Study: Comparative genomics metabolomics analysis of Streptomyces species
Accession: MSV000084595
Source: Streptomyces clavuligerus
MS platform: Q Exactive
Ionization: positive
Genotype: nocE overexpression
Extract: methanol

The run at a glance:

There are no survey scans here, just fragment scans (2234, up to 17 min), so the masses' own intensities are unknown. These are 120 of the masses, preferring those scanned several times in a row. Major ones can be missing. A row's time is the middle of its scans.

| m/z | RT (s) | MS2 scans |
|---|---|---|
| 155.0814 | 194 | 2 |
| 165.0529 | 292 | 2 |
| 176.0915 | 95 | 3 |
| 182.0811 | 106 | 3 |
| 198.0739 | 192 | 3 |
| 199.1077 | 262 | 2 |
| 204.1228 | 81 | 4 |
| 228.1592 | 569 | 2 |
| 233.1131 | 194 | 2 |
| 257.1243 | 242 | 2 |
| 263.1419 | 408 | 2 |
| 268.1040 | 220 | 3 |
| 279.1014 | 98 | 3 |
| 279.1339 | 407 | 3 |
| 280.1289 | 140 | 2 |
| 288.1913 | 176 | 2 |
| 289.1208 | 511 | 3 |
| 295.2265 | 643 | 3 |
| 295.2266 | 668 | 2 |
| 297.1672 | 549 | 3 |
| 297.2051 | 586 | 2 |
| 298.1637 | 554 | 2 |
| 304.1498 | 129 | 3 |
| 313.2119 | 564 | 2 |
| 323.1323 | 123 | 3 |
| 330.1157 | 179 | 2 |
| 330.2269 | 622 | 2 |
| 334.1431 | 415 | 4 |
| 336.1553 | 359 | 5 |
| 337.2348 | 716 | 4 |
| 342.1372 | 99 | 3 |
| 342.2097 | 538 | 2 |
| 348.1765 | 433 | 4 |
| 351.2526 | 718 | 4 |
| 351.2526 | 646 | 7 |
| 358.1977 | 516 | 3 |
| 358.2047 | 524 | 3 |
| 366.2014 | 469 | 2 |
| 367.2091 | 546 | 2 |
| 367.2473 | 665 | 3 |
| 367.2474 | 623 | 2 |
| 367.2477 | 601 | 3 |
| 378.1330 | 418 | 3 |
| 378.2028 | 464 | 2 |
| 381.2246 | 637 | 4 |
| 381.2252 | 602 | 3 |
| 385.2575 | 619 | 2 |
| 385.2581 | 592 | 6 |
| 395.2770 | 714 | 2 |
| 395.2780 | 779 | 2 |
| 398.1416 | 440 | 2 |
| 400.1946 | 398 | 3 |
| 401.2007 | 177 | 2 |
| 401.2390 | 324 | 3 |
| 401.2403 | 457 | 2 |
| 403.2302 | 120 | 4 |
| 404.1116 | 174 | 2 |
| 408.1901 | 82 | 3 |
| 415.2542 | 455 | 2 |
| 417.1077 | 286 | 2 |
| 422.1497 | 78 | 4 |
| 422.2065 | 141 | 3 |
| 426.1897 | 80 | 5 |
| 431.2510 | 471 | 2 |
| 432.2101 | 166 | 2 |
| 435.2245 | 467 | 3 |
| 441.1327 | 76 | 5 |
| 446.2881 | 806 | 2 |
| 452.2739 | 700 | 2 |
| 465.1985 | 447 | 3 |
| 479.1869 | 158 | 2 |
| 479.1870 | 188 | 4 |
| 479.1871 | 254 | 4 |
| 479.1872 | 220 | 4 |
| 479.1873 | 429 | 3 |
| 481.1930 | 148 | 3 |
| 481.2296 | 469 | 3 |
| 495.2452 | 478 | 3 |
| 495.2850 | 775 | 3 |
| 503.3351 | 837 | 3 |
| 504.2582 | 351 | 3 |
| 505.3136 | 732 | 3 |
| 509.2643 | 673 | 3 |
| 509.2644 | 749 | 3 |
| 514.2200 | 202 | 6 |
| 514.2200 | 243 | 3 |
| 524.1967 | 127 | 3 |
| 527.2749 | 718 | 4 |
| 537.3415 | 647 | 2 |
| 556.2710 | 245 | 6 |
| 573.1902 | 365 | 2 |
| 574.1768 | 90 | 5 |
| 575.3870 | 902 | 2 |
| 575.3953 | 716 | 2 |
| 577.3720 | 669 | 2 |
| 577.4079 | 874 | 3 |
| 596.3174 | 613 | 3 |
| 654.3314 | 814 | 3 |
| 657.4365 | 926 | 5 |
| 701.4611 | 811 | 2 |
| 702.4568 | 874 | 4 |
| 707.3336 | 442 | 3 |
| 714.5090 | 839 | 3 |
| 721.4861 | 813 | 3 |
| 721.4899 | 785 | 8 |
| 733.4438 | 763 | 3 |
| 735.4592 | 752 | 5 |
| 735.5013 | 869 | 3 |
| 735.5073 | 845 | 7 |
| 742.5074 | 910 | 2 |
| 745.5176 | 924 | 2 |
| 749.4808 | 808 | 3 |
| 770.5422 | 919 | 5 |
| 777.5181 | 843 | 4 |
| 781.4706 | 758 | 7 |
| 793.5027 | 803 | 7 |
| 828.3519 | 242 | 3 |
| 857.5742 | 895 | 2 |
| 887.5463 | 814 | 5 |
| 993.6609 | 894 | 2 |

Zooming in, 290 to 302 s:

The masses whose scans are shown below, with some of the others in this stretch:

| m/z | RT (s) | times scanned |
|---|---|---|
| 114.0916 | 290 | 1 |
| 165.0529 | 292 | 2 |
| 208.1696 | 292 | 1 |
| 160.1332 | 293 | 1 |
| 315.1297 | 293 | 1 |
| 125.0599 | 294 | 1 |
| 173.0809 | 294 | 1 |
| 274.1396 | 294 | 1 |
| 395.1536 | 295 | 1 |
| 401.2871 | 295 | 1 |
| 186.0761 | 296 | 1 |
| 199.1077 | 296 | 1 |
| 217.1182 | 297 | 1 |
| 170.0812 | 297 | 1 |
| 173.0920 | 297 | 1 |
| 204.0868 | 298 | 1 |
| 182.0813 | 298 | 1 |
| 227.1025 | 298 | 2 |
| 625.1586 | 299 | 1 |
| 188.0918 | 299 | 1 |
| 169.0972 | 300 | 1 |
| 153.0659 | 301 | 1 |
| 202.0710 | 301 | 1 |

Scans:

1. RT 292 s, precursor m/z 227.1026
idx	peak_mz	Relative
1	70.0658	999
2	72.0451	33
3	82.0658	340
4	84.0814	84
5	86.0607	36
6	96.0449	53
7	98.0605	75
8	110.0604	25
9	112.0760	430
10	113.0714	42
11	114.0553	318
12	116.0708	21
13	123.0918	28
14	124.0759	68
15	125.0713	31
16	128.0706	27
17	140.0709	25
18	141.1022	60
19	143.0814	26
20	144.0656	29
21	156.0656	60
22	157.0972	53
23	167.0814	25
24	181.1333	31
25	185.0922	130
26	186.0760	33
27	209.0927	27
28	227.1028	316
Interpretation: Composition C10H15N2O4+; not identified further.
Peak assignments:
  227.1028 = C10H15N2O4+ (precursor)
  185.0922 = C8H13N2O3+ (C2H2O lost)
  157.0972 = C7H13N2O2+ (C3H2O2 lost)
  156.0656 = C7H10NO3+ (C3H5NO lost)
  141.1022 = C7H13N2O+ (C3H2O3 lost)
  124.0759 = C7H10NO+
  114.0553 = C5H8NO2+
  113.0714 = C5H9N2O+
  112.0760 = C6H10NO+
  98.0605 = C5H8NO+
  96.0449 = C5H6NO+
  84.0814 = C5H10N+
  82.0658 = C5H8N+
  70.0658 = C4H8N+

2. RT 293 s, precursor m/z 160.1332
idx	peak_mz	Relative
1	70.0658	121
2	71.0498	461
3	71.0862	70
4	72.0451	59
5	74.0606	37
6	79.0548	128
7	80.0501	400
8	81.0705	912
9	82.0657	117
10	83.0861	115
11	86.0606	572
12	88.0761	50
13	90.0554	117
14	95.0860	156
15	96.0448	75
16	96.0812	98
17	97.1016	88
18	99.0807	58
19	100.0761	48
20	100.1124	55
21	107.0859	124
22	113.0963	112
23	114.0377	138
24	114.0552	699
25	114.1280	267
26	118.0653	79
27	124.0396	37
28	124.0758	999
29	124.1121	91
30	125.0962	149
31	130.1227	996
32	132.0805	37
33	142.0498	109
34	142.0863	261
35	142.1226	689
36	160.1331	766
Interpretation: Composition C8H18NO2+; not identified further.
Peak assignments:
  160.1331 = C8H18NO2+ (precursor)
  142.1226 = C8H16NO+ (H2O lost)
  130.1227 = C7H16NO+ (CH2O lost)
  125.0962 = C8H13O+ (H2O + NH3 lost)
  124.1121 = C8H14N+ (2 H2O lost)
  114.1280 = C7H16N+ (CH2O2 lost)
  113.0963 = C7H13O+ (CH5NO lost)
  107.0859 = C8H11+ (2 H2O + NH3 lost)
  100.1124 = C6H14N+ (C2H4O2 lost)
  100.0761 = C5H10NO+ (C3H8O lost)
  99.0807 = C6H11O+ (C2H7NO lost)
  97.1016 = C7H13+ (CH5NO2 lost)
  96.0812 = C6H10N+
  95.0860 = C7H11+
  90.0554 = C3H8NO2+ (C5H10 lost)
  88.0761 = C4H10NO+ (C4H8O lost)
  86.0606 = C4H8NO+ (C4H10O lost)
  83.0861 = C6H11+ (C2H7NO2 lost)
  82.0657 = C5H8N+
  81.0705 = C6H9+
  80.0501 = C5H6N+
  79.0548 = C6H7+
  72.0451 = C3H6NO+ (C5H12O lost)
  71.0862 = C5H11+ (C3H7NO2 lost)
  71.0498 = C4H7O+ (C4H11NO lost)
  70.0658 = C4H8N+ (C4H10O2 lost)

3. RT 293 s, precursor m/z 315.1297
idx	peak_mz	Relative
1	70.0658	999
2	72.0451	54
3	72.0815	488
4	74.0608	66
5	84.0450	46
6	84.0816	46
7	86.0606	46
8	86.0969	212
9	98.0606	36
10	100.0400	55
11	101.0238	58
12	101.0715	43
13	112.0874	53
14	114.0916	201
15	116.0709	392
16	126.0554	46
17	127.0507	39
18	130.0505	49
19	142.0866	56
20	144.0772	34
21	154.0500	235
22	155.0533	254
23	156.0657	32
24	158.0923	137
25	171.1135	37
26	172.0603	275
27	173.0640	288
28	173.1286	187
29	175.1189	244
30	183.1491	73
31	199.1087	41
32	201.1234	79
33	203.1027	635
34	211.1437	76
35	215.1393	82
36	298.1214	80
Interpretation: Likely formula C12H18N4O6 ([M+H]+, ion C12H19N4O6+). A better scan would help confirm this.
Peak assignments:
  215.1393 = C10H19N2O3+ (C2N2O3 lost)
  211.1437 = C11H19N2O2+
  203.1027 = C8H15N2O4+
  201.1234 = C9H17N2O3+
  199.1087 = C9H15N2O3+
  183.1491 = C10H19N2O+
  175.1189 = C6H15N4O2+
  173.1286 = C8H17N2O2+
  172.0603 = C7H10NO4+
  158.0923 = C6H12N3O2+
  154.0500 = C7H8NO3+
  142.0866 = C7H12NO2+
  130.0505 = C5H8NO3+
  126.0554 = C6H8NO2+
  116.0709 = C5H10NO2+
  114.0916 = C6H12NO+
  112.0874 = C5H10N3+
  101.0715 = C4H9N2O+
  101.0238 = C4H5O3+
  100.0400 = C4H6NO2+
  86.0969 = C5H12N+
  86.0606 = C4H8NO+
  84.0816 = C5H10N+
  84.0450 = C4H6NO+
  74.0608 = C3H8NO+
  72.0815 = C4H10N+
  72.0451 = C3H6NO+
  70.0658 = C4H8N+

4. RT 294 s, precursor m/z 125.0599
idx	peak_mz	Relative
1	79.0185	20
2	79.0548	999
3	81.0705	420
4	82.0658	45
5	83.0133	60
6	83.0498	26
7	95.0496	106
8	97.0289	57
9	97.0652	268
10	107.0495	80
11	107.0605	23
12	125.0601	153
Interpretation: Composition C7H9O2+; not identified further.
Peak assignments:
  125.0601 = C7H9O2+ (precursor)
  107.0495 = C7H7O+ (H2O lost)
  97.0652 = C6H9O+ (CO lost)
  97.0289 = C5H5O2+ (C2H4 lost)
  95.0496 = C6H7O+ (CH2O lost)
  83.0133 = C4H3O2+ (C3H6 lost)
  81.0705 = C6H9+ (CO2 lost)
  79.0548 = C6H7+ (CH2O2 lost)

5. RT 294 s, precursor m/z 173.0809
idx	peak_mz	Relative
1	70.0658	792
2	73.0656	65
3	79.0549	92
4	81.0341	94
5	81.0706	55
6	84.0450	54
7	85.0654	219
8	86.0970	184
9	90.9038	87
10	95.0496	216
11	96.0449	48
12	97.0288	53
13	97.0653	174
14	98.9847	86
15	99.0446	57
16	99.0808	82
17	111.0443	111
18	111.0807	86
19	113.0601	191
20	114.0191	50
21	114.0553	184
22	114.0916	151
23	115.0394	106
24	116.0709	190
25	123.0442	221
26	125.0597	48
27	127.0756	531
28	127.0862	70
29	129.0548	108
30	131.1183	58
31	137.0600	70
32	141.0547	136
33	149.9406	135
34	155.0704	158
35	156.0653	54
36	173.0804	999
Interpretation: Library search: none. No confident formula. Precursor loses H2O to 155.0704, CH4O to 141.0547, CH2O2 to 127.0756, C2H4O2 to 113.0601. Low-mass fragments fit 155.0704 C8H11O3+, 141.0547 C7H9O3+, 129.0548 C6H9O3+, 127.0756 C7H11O2+, 125.0597 C7H9O2+, 116.0709 C5H10NO2+, 115.0394 C5H7O3+, 114.0553 C5H8NO2+, 114.0191 C4H4NO3+, 113.0601 C6H9O2+, 111.0807 C7H11O+, 111.0443 C6H7O2+, 99.0808 C6H11O+, 99.0446 C5H7O2+, 97.0653 C6H9O+, 97.0288 C5H5O2+, 96.0449 C5H6NO+, 95.0496 C6H7O+, 85.0654 C5H9O+, 81.0706 C6H9+, 81.0341 C5H5O+, 79.0549 C6H7+, 70.0658 C4H8N+. Commonly read as 70.0658 (proline immonium), though other structures fit.

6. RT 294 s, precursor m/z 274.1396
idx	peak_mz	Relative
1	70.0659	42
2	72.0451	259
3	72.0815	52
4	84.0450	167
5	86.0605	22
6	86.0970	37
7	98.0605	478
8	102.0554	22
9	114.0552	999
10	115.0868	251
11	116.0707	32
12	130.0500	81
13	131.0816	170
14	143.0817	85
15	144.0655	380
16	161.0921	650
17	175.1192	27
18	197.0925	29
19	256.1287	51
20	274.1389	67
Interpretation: Likely formula C11H19N3O5 ([M+H]+, ion C11H20N3O5+).
Peak assignments:
  274.1389 = C11H20N3O5+ (precursor)
  256.1287 = C11H18N3O4+ (H2O lost)
  161.0921 = C6H13N2O3+
  144.0655 = C6H10NO3+
  143.0817 = C6H11N2O2+
  131.0816 = C5H11N2O2+
  130.0500 = C5H8NO3+
  115.0868 = C5H11N2O+
  114.0552 = C5H8NO2+
  98.0605 = C5H8NO+
  84.0450 = C4H6NO+
  72.0815 = C4H10N+
  72.0451 = C3H6NO+
  70.0659 = C4H8N+
Possible structures for C11H19N3O5 [M+H]+ (probability):
  13% CNC(=O)CCC(NC(=O)CCNC(C)=O)C(=O)O (in silico)
  12% CC(=O)NC(C)C(=O)NC(C)C(=O)NC(C)C(=O)O
  75% not listed

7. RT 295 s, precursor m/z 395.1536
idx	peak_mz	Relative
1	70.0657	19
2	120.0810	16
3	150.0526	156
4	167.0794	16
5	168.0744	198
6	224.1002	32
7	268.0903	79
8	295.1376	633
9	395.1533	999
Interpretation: Likely formula C15H24N4O7 ([M+Na]+, ion C15H24N4NaO7+).
Peak assignments:
  395.1533 = C15H24N4NaO7+ (precursor)
  295.1376 = C11H20N4NaO4+
  268.0903 = C9H15N3NaO5+
  224.1002 = C8H15N3NaO3+
  168.0744 = C5H11N3NaO2+
  150.0526 = C6H9NNaO2+

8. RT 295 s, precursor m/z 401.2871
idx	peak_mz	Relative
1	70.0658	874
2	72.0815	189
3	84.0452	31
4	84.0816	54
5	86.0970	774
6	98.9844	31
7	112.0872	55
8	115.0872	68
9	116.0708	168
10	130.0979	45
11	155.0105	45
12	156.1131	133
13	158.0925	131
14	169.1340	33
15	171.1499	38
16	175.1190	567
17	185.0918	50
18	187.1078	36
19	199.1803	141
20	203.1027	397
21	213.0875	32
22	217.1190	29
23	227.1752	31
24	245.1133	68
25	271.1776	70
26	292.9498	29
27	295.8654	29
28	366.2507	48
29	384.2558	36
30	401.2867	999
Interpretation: [M+H]+ of C18H36N6O4: isoleucylleucylarginine, CCC(C)C(N)C(=O)NC(CC(C)C)C(=O)NC(CCCN=C(N)N)C(=O)O, or an isomer much like it.
Peak assignments:
  401.2867 = C18H37N6O4+ (precursor)
  366.2507 = C18H32N5O3+ (H2O + NH3 lost)
  271.1776 = C12H23N4O3+
  203.1027 = C8H15N2O4+
  199.1803 = C11H23N2O+
  187.1078 = C8H15N2O3+
  185.0918 = C8H13N2O3+
  175.1190 = C6H15N4O2+
  171.1499 = C9H19N2O+
  158.0925 = C6H12N3O2+
  156.1131 = C7H14N3O+
  130.0979 = C5H12N3O+
  116.0708 = C5H10NO2+
  115.0872 = C5H11N2O+
  112.0872 = C5H10N3+
  86.0970 = C5H12N+
  84.0816 = C5H10N+
  72.0815 = C4H10N+
  70.0658 = C4H8N+

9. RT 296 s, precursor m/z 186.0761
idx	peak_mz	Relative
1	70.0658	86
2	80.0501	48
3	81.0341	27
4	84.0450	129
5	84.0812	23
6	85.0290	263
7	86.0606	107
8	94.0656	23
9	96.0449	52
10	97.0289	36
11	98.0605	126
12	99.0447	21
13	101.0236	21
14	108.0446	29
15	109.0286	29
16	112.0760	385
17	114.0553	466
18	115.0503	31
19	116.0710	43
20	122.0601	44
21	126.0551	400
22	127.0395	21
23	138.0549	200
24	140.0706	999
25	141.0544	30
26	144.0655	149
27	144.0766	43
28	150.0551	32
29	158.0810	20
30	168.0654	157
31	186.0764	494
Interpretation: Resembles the [M+H-H2O]+ spectrum of Monomethyl glutaric acid (COC(=O)CCCC(=O)O, m/z 129.0546); the precursor differs by +C2H3NO. That gives C8H12NO4+. The formula is firmer than the structure.
Peak assignments:
  186.0764 = C8H12NO4+ (precursor)
  168.0654 = C8H10NO3+ (H2O lost)
  140.0706 = C7H10NO2+ (CH2O2 lost)
  138.0549 = C7H8NO2+ (CH4O2 lost)
  126.0551 = C6H8NO2+ (C2H4O2 lost)
  122.0601 = C7H8NO+ (CH2O2 + H2O lost)
  114.0553 = C5H8NO2+ (C3H4O2 lost)
  112.0760 = C6H10NO+ (C2H2O3 lost)
  99.0447 = C5H7O2+ (C3H5NO2 lost)
  85.0290 = C4H5O2+
  81.0341 = C5H5O+

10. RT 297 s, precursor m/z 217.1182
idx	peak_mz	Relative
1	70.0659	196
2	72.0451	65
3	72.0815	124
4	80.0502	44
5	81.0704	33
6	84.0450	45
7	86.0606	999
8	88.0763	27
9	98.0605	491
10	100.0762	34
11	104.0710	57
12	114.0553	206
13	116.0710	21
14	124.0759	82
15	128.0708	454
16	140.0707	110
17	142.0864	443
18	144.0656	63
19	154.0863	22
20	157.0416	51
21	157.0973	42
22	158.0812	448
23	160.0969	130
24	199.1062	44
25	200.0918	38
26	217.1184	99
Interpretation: Likely formula C9H16N2O4 ([M+H]+, ion C9H17N2O4+).
Peak assignments:
  217.1184 = C9H17N2O4+ (precursor)
  160.0969 = C7H14NO3+ (C2H3NO lost)
  158.0812 = C7H12NO3+ (C2H5NO lost)
  157.0973 = C7H13N2O2+ (C2H4O2 lost)
  144.0656 = C6H10NO3+ (C3H7NO lost)
  142.0864 = C7H12NO2+ (C2H5NO2 lost)
  140.0707 = C7H10NO2+ (C2H7NO2 lost)
  128.0708 = C6H10NO2+ (C3H7NO2 lost)
  124.0759 = C7H10NO+ (C2H7NO3 lost)
  114.0553 = C5H8NO2+
  104.0710 = C4H10NO2+
  98.0605 = C5H8NO+
  86.0606 = C4H8NO+
  84.0450 = C4H6NO+
  80.0502 = C5H6N+
  72.0815 = C4H10N+
  72.0451 = C3H6NO+
  70.0659 = C4H8N+
Possible structures for C9H16N2O4 [M+H]+ (probability):
  9% CC(=O)NCCCC(=O)NC(C)C(=O)O (in silico)
  6% 4-(3-acetamidopropanoylamino)butanoic acid, CC(=O)NCCC(=O)NCCCC(=O)O (in silico)
  85% not listed

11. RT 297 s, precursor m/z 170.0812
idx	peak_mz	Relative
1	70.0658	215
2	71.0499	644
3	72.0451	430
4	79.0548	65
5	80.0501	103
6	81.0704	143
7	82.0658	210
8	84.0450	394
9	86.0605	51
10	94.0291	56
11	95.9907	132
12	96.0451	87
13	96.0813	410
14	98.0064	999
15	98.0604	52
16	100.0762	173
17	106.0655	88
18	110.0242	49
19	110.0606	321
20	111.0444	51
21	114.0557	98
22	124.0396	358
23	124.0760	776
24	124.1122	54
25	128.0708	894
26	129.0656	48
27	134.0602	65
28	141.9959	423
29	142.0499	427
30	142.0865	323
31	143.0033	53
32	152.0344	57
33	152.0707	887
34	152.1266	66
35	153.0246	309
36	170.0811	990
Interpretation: Composition C8H12NO3+; not identified further.
Peak assignments:
  170.0811 = C8H12NO3+ (precursor)
  152.0707 = C8H10NO2+ (H2O lost)
  142.0865 = C7H12NO2+ (CO lost)
  142.0499 = C6H8NO3+ (C2H4 lost)
  134.0602 = C8H8NO+ (2 H2O lost)
  128.0708 = C6H10NO2+ (C2H2O lost)
  124.0760 = C7H10NO+ (CH2O2 lost)
  124.0396 = C6H6NO2+ (C2H6O lost)
  114.0557 = C5H8NO2+ (C3H4O lost)
  111.0444 = C6H7O2+ (C2H5NO lost)
  110.0606 = C6H8NO+ (C2H4O2 lost)
  110.0242 = C5H4NO2+ (C3H8O lost)
  106.0655 = C7H8N+ (CH2O2 + H2O lost)
  100.0762 = C5H10NO+ (C3H2O2 lost)
  98.0604 = C5H8NO+ (C3H4O2 lost)
  96.0813 = C6H10N+ (C2H2O3 lost)
  96.0451 = C5H6NO+ (C3H6O2 lost)
  94.0291 = C5H4NO+ (C3H8O2 lost)
  86.0605 = C4H8NO+ (C4H4O2 lost)
  84.0450 = C4H6NO+ (C4H6O2 lost)
  82.0658 = C5H8N+ (C3H4O3 lost)
  81.0704 = C6H9+ (C2H3NO3 lost)
  80.0501 = C5H6N+ (C3H6O3 lost)
  79.0548 = C6H7+ (C2H5NO3 lost)
  72.0451 = C3H6NO+ (C5H6O2 lost)
  71.0499 = C4H7O+ (C4H5NO2 lost)
  70.0658 = C4H8N+

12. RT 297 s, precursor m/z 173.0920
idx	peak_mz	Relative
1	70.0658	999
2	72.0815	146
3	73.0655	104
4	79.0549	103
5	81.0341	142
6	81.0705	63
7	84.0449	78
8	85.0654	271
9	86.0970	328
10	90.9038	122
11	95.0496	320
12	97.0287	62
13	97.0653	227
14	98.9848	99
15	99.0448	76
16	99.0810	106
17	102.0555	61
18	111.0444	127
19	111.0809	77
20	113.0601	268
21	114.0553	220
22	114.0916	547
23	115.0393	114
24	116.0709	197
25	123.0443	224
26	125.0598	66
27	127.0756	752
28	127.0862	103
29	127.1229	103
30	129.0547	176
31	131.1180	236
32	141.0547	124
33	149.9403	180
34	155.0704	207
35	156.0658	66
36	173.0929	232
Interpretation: Composition C7H13N2O3+; not identified further.
Peak assignments:
  173.0929 = C7H13N2O3+ (precursor)
  156.0658 = C7H10NO3+ (NH3 lost)
  129.0547 = C6H9O3+ (CH4N2 lost)
  127.0862 = C6H11N2O+ (CH2O2 lost)
  116.0709 = C5H10NO2+ (C2H3NO lost)
  115.0393 = C5H7O3+ (C2H6N2 lost)
  114.0916 = C6H12NO+ (CHNO2 lost)
  114.0553 = C5H8NO2+ (C2H5NO lost)
  113.0601 = C6H9O2+ (CH4N2O lost)
  111.0444 = C6H7O2+ (CH6N2O lost)
  102.0555 = C4H8NO2+ (C3H5NO lost)
  99.0810 = C6H11O+ (CH2N2O2 lost)
  99.0448 = C5H7O2+ (C2H6N2O lost)
  97.0653 = C6H9O+ (CH4N2O2 lost)
  97.0287 = C5H5O2+ (C2H8N2O lost)
  95.0496 = C6H7O+ (CH6N2O2 lost)
  86.0970 = C5H12N+ (C2HNO3 lost)
  85.0654 = C5H9O+ (C2H4N2O2 lost)
  84.0449 = C4H6NO+ (C3H7NO2 lost)
  81.0705 = C6H9+ (CH4N2O3 lost)
  81.0341 = C5H5O+ (C2H8N2O2 lost)
  79.0549 = C6H7+ (CH6N2O3 lost)
  73.0655 = C4H9O+
  72.0815 = C4H10N+
  70.0658 = C4H8N+

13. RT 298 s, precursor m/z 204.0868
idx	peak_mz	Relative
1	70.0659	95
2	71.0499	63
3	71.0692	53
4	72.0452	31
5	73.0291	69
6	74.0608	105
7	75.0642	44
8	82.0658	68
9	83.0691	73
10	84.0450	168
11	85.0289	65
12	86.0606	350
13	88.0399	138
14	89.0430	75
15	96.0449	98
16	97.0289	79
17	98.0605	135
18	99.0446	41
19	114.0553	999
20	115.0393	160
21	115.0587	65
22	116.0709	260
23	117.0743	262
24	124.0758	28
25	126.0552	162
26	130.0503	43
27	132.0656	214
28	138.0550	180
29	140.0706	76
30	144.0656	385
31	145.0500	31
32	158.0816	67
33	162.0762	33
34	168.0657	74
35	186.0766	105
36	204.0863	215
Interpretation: Composition C8H14NO5+; not identified further.
Peak assignments:
  204.0863 = C8H14NO5+ (precursor)
  186.0766 = C8H12NO4+ (H2O lost)
  168.0657 = C8H10NO3+ (2 H2O lost)
  158.0816 = C7H12NO3+ (CH2O2 lost)
  144.0656 = C6H10NO3+ (C2H4O2 lost)
  140.0706 = C7H10NO2+ (CH2O2 + H2O lost)
  138.0550 = C7H8NO2+
  132.0656 = C5H10NO3+ (C3H4O2 lost)
  130.0503 = C5H8NO3+ (C3H6O2 lost)
  126.0552 = C6H8NO2+ (C2H6O3 lost)
  116.0709 = C5H10NO2+ (C3H4O3 lost)
  115.0393 = C5H7O3+ (C3H7NO2 lost)
  114.0553 = C5H8NO2+ (C3H6O3 lost)
  99.0446 = C5H7O2+
  98.0605 = C5H8NO+
  97.0289 = C5H5O2+
  96.0449 = C5H6NO+
  88.0399 = C3H6NO2+
  86.0606 = C4H8NO+
  85.0289 = C4H5O2+
  84.0450 = C4H6NO+
  82.0658 = C5H8N+
  74.0608 = C3H8NO+
  73.0291 = C3H5O2+
  71.0499 = C4H7O+
  70.0659 = C4H8N+

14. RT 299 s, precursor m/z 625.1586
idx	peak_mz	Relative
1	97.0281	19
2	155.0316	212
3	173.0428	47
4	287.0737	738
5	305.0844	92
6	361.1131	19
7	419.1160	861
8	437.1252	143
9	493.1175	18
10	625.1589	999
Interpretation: Likely formula C22H34O19 ([M+Na]+, ion C22H34NaO19+).
Peak assignments:
  625.1589 = C22H34NaO19+ (precursor)
  419.1160 = C15H24NaO12+
  305.0844 = C10H18NaO9+
  287.0737 = C10H16NaO8+
  173.0428 = C5H10NaO5+
  155.0316 = C5H8NaO4+
Possible structures for C22H34O19 [M+Na]+ (probability):
  46% Ribocitrin, O=C(O)CCC(CC(=O)O)(OC1OC(CO)C(OC2OC(CO)C(O)C2OC2OC(CO)C(O)C2O)C1O)C(=O)O
  18% O=C(O)CCC(CC(=O)O)(OC1OC(CO)C(OC2OC(CO)C(O)C2O)C1OC1OC(CO)C(O)C1O)C(=O)O
  36% not listed

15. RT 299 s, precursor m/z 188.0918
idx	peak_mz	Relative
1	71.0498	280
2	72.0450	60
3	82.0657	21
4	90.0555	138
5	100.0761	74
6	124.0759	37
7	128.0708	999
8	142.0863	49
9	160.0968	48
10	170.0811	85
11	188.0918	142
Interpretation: Composition C8H14NO4+; not identified further.
Peak assignments:
  188.0918 = C8H14NO4+ (precursor)
  170.0811 = C8H12NO3+ (H2O lost)
  160.0968 = C7H14NO3+ (CO lost)
  142.0863 = C7H12NO2+ (CH2O2 lost)
  128.0708 = C6H10NO2+ (C2H4O2 lost)
  100.0761 = C5H10NO+ (C3H4O3 lost)
  90.0555 = C3H8NO2+ (C5H6O2 lost)
  72.0450 = C3H6NO+
  71.0498 = C4H7O+

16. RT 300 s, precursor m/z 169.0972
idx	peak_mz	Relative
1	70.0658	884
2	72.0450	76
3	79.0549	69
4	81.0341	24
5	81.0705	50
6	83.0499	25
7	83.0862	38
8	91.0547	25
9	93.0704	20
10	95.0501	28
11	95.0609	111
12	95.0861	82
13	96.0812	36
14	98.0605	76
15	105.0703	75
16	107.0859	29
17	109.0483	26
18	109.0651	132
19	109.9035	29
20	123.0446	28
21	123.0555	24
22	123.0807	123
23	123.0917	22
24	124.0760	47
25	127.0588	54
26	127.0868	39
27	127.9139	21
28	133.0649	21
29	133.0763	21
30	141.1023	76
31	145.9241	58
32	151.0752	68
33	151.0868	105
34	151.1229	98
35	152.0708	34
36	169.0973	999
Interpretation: Tentatively Cyclo(-Ala-Pro), CC1N=C(O)C2CCCN2C1=O (C8H12N2O2, [M+H]+).
Peak assignments:
  169.0973 = C8H13N2O2+ (precursor)
  151.0868 = C8H11N2O+ (H2O lost)
  141.1023 = C7H13N2O+ (CO lost)
  127.0868 = C6H11N2O+ (C2H2O lost)
  124.0760 = C7H10NO+ (CH3NO lost)
  109.0651 = C7H9O+ (CH4N2O lost)
  98.0605 = C5H8NO+ (C3H5NO lost)
  96.0812 = C6H10N+ (C2H3NO2 lost)
  95.0861 = C7H11+ (CH2N2O2 lost)
  95.0609 = C5H7N2+ (C3H6O2 lost)
  83.0862 = C6H11+ (C2H2N2O2 lost)
  81.0705 = C6H9+ (C2H4N2O2 lost)
  79.0549 = C6H7+ (C2H6N2O2 lost)
  72.0450 = C3H6NO+ (C5H7NO lost)
  70.0658 = C4H8N+ (C4H5NO2 lost)
Possible structures for C8H12N2O2 [M+H]+ (probability):
  65% Cyclo(-Ala-Pro), CC1N=C(O)C2CCCN2C1=O
  14% N-prop-2-enoylpyrrolidine-2-carboxamide, C=CC(=O)NC(=O)C1CCCN1
  21% not listed

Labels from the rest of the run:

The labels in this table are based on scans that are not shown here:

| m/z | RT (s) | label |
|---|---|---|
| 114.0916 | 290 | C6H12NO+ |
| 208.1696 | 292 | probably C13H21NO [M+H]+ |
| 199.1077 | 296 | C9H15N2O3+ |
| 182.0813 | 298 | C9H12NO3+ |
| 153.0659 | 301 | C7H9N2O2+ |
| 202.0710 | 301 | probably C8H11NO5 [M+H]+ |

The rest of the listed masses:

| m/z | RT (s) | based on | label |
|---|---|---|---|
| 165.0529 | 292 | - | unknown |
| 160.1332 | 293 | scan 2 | C8H18NO2+ |
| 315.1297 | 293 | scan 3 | probably C12H18N4O6 [M+H]+ |
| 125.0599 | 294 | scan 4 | C7H9O2+ |
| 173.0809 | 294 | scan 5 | unknown |
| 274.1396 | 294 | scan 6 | probably C11H19N3O5 [M+H]+ |
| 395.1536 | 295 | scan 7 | probably C15H24N4O7 [M+Na]+ |
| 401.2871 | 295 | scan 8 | isoleucylleucylarginine or an isomer, C18H36N6O4 [M+H]+ |
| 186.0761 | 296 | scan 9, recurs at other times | C8H12NO4+ (perhaps background, or a peak's tail) |
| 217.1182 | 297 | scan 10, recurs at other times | probably C9H16N2O4 [M+H]+ (perhaps background, or a peak's tail) |
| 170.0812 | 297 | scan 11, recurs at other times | C8H12NO3+ (perhaps background, or a peak's tail) |
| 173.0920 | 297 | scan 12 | C7H13N2O3+ |
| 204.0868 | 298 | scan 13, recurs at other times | C8H14NO5+ (perhaps background, or a peak's tail) |
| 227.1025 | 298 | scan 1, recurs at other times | C10H15N2O4+ (perhaps background, or a peak's tail) |
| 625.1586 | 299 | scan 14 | probably C22H34O19 [M+Na]+ |
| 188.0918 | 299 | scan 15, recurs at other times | C8H14NO4+ (perhaps background, or a peak's tail) |
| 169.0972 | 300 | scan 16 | tentatively Cyclo(-Ala-Pro), C8H12N2O2 [M+H]+ |